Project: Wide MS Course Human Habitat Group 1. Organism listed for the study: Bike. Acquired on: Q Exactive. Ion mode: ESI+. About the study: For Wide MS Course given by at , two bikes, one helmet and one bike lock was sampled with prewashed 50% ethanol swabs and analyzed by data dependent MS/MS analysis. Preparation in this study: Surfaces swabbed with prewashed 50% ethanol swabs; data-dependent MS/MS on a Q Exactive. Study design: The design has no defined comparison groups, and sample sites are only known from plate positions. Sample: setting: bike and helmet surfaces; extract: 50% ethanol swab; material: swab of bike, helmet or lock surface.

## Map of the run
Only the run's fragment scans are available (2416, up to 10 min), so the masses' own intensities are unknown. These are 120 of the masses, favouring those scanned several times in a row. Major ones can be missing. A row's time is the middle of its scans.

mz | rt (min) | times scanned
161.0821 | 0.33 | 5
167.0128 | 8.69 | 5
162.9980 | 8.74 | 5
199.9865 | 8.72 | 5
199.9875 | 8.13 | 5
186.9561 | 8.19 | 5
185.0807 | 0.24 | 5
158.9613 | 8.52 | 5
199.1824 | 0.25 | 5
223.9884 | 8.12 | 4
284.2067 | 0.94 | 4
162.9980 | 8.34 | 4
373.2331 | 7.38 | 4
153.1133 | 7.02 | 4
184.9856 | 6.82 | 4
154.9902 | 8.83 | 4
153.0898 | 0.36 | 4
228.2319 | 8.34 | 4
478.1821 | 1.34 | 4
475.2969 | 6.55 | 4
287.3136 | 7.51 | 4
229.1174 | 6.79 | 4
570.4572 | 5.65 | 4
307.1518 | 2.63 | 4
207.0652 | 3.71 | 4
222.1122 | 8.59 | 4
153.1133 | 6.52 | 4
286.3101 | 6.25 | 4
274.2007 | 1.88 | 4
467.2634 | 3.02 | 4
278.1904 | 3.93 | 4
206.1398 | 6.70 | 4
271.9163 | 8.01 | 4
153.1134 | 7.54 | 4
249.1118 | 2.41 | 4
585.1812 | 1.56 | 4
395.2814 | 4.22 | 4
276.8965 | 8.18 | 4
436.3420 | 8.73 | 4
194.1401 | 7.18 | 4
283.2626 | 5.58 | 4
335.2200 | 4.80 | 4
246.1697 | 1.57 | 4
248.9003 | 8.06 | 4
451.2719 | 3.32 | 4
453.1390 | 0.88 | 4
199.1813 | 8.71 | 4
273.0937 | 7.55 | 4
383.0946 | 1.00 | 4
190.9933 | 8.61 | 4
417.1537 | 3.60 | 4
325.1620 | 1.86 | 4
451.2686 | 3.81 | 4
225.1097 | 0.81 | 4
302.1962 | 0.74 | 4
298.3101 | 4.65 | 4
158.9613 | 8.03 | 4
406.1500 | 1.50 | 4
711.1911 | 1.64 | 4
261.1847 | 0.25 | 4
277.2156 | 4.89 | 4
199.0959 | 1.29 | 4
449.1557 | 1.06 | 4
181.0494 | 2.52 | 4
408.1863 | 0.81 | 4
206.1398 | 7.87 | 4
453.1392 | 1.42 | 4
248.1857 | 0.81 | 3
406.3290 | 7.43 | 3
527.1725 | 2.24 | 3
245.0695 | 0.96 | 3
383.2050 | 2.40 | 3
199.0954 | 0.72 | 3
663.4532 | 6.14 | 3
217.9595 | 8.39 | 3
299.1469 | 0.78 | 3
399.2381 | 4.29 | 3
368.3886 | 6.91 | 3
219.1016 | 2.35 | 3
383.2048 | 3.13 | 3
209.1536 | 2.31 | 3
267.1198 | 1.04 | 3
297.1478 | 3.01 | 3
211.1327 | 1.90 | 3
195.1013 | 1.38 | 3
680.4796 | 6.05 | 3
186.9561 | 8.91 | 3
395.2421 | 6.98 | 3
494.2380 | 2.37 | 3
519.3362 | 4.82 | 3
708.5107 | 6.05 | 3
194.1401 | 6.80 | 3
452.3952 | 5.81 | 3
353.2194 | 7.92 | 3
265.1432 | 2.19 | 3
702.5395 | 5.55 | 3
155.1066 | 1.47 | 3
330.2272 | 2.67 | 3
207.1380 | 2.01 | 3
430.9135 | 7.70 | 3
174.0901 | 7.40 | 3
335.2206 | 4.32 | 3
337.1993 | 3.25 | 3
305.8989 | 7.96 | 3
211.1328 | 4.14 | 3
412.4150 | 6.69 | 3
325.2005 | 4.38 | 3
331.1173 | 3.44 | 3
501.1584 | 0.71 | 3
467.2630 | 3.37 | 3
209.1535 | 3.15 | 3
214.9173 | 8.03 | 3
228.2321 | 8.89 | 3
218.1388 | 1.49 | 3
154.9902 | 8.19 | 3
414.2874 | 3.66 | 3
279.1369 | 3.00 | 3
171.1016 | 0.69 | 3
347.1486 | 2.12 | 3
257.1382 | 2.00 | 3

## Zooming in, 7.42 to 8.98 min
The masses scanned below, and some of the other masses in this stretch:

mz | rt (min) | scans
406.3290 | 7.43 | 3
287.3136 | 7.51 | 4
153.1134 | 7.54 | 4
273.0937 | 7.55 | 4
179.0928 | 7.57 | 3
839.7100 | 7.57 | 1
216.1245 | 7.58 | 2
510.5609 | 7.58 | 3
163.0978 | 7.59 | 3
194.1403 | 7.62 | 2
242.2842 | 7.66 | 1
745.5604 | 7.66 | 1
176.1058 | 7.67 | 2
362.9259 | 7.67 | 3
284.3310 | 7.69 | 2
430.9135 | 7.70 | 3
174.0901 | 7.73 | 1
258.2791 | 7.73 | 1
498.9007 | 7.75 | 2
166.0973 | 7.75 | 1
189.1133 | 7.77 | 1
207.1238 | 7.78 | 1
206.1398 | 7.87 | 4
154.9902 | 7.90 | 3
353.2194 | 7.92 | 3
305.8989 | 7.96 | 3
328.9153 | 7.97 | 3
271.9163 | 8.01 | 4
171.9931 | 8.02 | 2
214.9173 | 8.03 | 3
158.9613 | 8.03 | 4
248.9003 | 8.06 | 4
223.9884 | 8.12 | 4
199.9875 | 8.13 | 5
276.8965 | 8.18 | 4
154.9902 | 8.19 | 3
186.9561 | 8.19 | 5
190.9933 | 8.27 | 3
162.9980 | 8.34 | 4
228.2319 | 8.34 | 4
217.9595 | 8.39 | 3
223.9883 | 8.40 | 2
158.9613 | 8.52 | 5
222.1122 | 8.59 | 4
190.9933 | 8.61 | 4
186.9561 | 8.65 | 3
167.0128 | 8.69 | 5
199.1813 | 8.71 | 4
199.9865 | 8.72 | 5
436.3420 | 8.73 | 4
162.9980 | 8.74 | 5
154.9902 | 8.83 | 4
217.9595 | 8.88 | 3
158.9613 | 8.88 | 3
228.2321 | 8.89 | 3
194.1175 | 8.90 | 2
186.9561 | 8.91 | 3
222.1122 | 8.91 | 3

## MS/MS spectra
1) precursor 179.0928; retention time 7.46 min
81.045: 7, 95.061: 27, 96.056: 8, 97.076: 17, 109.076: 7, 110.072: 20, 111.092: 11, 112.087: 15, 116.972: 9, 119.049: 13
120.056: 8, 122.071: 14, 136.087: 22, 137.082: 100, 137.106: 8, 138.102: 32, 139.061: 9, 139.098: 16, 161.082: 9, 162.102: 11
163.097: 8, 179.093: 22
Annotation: Ion C8H11N4O+, likely [M+H]+ of C8H10N4O; structure open.
Fragment ions:
  81.045: C4H5N2+ loss of C4H6N2O
  95.061: C5H7N2+ loss of C3H4N2O
  96.056: C4H6N3+ loss of C4H5NO
  97.076: C5H9N2+ loss of C3H2N2O
  109.076: C6H9N2+ loss of C2H2N2O
  110.072: C5H8N3+ loss of C3H3NO
  111.092: C6H11N2+ loss of C2N2O
  112.087: C5H10N3+ loss of C3HNO
  120.056: C6H6N3+ loss of C2H5NO
  122.071: C6H8N3+ loss of C2H3NO
  136.087: C7H10N3+ loss of HNCO
  137.082: C6H9N4+ loss of C2H2O
  139.061: C5H7N4O+ loss of C3H4
  161.082: C8H9N4+ loss of H2O
  179.093: C8H11N4O+ (precursor)

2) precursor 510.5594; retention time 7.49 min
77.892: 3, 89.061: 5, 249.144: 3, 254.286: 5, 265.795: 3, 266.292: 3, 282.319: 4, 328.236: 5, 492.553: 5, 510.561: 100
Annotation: Best ion formula, uncertain: C34H72NO+.

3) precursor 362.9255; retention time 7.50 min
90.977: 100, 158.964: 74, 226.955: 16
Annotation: Likely salt cluster ion.

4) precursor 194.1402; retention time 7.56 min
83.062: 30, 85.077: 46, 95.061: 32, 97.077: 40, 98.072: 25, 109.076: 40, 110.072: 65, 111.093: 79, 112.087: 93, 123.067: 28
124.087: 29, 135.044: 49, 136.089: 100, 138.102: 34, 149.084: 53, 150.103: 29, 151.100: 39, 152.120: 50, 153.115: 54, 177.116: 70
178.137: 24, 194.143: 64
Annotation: Fragments with one fitting formula: 150.103 C8H12N3+, 138.102 C7H12N3+, 109.076 C6H9N2+, 97.077 C5H9N2+, 95.061 C5H7N2+, 85.077 C4H9N2+. Formula: undetermined. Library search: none.

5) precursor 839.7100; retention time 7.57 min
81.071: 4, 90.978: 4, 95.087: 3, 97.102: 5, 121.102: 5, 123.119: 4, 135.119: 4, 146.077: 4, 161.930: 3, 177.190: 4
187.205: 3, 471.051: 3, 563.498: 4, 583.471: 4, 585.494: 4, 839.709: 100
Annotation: Best ion formula, uncertain: C52H96NaO6+. This spectrum alone may not be enough to confirm it.

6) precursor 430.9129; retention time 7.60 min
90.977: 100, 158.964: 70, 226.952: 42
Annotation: Likely salt cluster ion.

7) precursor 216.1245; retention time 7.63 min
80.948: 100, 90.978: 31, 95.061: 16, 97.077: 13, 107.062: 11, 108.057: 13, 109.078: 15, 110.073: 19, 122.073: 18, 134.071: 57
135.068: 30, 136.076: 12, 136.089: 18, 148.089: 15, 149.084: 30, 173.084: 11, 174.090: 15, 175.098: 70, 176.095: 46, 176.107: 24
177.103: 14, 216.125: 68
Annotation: Best ion formula, uncertain: C11H14N5+. This spectrum alone may not be enough to confirm it. Some main peaks are unassigned, so the spectrum may be mixed.

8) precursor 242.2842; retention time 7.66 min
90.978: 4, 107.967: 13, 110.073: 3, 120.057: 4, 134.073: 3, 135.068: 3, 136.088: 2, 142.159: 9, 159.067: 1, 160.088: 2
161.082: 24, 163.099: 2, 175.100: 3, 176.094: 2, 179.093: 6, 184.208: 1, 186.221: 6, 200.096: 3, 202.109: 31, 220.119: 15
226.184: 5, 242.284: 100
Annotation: Best ion formula, uncertain: C16H36N+.

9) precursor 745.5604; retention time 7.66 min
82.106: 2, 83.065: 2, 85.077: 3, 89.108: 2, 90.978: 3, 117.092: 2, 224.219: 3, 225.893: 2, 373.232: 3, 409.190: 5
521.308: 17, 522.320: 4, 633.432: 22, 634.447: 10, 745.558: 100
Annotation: Fragments with one fitting formula: 117.092 C6H13O2+, 89.108 C4H13N2+. Formula: undetermined. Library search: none.

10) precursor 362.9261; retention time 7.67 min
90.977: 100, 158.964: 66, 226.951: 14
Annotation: Likely salt cluster ion.

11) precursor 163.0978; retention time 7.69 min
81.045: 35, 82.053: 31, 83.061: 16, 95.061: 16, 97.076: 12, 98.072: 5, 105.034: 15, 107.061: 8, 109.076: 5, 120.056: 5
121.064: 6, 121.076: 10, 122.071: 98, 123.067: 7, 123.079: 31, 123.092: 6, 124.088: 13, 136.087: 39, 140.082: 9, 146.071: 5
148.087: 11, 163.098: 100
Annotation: The ion is C8H11N4+.
Fragment ions:
  81.045: C4H5N2+ loss of C4H6N2
  83.061: C4H7N2+ loss of C4H4N2
  95.061: C5H7N2+ loss of C3H4N2
  97.076: C5H9N2+ loss of C3H2N2
  98.072: C4H8N3+ loss of C4H3N
  107.061: C6H7N2+ loss of C2H4N2
  109.076: C6H9N2+ loss of C2H2N2
  120.056: C6H6N3+ loss of C2H5N
  121.076: C7H9N2+ loss of CH2N2
  122.071: C6H8N3+ loss of C2H3N
  124.088: C6H10N3+ loss of C2HN
  136.087: C7H10N3+ loss of HCN
  146.071: C8H8N3+ loss of NH3
  163.098: C8H11N4+ (precursor)

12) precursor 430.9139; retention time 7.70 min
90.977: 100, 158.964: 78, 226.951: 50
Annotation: Likely salt cluster ion.

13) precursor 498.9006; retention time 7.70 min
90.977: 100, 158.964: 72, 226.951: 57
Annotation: Likely salt cluster ion.

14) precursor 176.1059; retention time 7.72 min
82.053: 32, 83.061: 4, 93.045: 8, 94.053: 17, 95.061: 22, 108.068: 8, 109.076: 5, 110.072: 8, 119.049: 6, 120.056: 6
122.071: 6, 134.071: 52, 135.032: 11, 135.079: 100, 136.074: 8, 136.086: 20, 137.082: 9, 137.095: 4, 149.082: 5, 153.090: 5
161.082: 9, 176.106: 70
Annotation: Best ion formula, uncertain: C11H14NO+. A better scan would help confirm this.

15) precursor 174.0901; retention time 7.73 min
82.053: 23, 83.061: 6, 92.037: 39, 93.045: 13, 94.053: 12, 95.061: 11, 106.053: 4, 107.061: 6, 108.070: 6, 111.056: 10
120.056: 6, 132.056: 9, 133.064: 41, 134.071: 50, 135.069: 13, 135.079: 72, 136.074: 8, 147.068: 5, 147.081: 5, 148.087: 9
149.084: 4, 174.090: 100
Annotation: Fragments with one fitting formula: 134.071 C7H8N3+, 132.056 C7H6N3+, 120.056 C6H6N3+, 107.061 C6H7N2+. Formula: undetermined. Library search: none.

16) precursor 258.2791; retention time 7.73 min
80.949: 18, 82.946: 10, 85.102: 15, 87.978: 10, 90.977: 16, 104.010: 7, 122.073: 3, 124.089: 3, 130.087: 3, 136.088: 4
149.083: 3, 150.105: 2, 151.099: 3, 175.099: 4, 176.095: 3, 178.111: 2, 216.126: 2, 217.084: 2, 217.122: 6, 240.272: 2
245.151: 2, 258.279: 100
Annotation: Likely inorganic or metal-containing ion. A better scan would help confirm this.

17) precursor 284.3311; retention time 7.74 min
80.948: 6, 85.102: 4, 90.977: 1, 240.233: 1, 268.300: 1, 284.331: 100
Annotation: The ion is C19H42N+.

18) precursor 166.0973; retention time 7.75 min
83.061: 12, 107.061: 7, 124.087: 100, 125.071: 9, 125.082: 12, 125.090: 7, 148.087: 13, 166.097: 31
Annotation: The ion is C8H12N3O+.
Fragment ions:
  83.061: C4H7N2+ loss of C4H5NO
  107.061: C6H7N2+ loss of C2H5NO
  124.087: C6H10N3+ loss of C2H2O
  125.071: C6H9N2O+ loss of C2H3N
  148.087: C8H10N3+ loss of H2O
  166.097: C8H12N3O+ (precursor)

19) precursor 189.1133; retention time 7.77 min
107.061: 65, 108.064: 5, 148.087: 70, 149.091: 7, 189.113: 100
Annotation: The ion is C10H13N4+.
Fragment ions:
  107.061: C6H7N2+ loss of C4H6N2
  148.087: C8H10N3+ loss of C2H3N
  189.113: C10H13N4+ (precursor)

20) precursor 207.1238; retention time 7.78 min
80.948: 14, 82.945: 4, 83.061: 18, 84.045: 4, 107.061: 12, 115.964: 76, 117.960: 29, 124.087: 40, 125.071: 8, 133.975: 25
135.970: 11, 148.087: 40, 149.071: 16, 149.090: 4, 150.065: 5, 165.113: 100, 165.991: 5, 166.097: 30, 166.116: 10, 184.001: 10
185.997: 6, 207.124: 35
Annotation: The ion is C10H15N4O+.
Fragment ions:
  83.061: C4H7N2+
  84.045: C4H6NO+
  107.061: C6H7N2+
  124.087: C6H10N3+ loss of C4H5NO
  125.071: C6H9N2O+ loss of C4H6N2
  148.087: C8H10N3+ loss of C2H5NO
  149.071: C8H9N2O+ loss of C2H6N2
  150.065: C7H8N3O+ loss of C3H7N
  165.113: C8H13N4+ loss of C2H2O
  166.097: C8H12N3O+ loss of C2H3N
  207.124: C10H15N4O+ (precursor)

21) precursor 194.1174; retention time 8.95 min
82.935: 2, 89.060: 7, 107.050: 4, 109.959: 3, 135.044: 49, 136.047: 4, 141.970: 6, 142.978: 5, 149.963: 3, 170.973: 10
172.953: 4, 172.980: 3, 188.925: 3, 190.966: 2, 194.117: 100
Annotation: The ion is C11H16NO2+.
Fragment ions:
  135.044: C8H7O2+ loss of C3H9N
  194.117: C11H16NO2+ (precursor)

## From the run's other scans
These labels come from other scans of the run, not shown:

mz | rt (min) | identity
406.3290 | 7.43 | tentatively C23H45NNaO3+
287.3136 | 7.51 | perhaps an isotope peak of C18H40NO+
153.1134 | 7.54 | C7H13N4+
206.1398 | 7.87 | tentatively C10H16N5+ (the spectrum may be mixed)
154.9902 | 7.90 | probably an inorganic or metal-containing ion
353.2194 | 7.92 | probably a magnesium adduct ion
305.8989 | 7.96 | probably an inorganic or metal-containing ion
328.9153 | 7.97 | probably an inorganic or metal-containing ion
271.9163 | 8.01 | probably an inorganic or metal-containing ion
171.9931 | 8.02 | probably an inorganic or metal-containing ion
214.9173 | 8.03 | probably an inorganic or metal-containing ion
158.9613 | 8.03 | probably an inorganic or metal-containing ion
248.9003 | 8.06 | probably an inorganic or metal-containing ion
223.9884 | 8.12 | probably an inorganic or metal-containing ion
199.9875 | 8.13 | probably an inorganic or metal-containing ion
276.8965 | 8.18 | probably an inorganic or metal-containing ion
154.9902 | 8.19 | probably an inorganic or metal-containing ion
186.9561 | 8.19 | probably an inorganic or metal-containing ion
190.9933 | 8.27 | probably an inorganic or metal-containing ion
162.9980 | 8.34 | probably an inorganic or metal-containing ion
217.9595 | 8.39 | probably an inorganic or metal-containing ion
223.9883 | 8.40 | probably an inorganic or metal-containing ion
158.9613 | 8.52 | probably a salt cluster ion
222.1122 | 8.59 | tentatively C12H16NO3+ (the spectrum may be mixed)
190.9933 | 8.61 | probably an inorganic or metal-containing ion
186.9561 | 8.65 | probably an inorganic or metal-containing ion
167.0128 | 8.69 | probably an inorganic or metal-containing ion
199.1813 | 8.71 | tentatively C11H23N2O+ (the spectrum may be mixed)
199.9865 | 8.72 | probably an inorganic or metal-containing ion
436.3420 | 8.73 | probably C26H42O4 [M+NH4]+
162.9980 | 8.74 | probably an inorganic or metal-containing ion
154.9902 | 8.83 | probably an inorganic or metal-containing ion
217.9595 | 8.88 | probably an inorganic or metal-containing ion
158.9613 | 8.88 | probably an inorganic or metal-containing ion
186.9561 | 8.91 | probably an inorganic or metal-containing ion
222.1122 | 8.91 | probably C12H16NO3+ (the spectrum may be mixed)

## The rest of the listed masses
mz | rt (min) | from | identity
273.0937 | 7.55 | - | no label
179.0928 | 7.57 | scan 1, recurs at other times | probably C8H10N4O [M+H]+ (perhaps background, or a peak's tail)
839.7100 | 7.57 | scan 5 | tentatively C52H96NaO6+
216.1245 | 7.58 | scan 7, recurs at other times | tentatively C11H14N5+ (the spectrum may be mixed) (perhaps background, or a peak's tail)
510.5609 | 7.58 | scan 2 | tentatively C34H72NO+
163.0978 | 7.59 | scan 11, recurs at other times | C8H11N4+ (perhaps background, or a peak's tail)
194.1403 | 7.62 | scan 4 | no label
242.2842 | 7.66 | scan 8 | tentatively C16H36N+
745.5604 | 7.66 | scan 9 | no label
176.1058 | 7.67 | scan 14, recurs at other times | tentatively C11H14NO+ (perhaps background, or a peak's tail)
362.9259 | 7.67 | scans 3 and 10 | probably a salt cluster ion
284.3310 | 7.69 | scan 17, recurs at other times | probably C19H42N+ (perhaps background, or a peak's tail)
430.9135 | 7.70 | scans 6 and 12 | probably a salt cluster ion
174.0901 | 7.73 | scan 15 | no label
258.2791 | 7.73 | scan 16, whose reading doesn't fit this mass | no label
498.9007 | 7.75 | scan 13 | probably a salt cluster ion
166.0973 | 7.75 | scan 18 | C8H12N3O+
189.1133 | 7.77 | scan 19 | C10H13N4+
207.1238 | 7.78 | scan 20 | C10H15N4O+
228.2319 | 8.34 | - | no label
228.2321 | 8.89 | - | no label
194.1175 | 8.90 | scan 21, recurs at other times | C11H16NO2+ (perhaps background, or a peak's tail)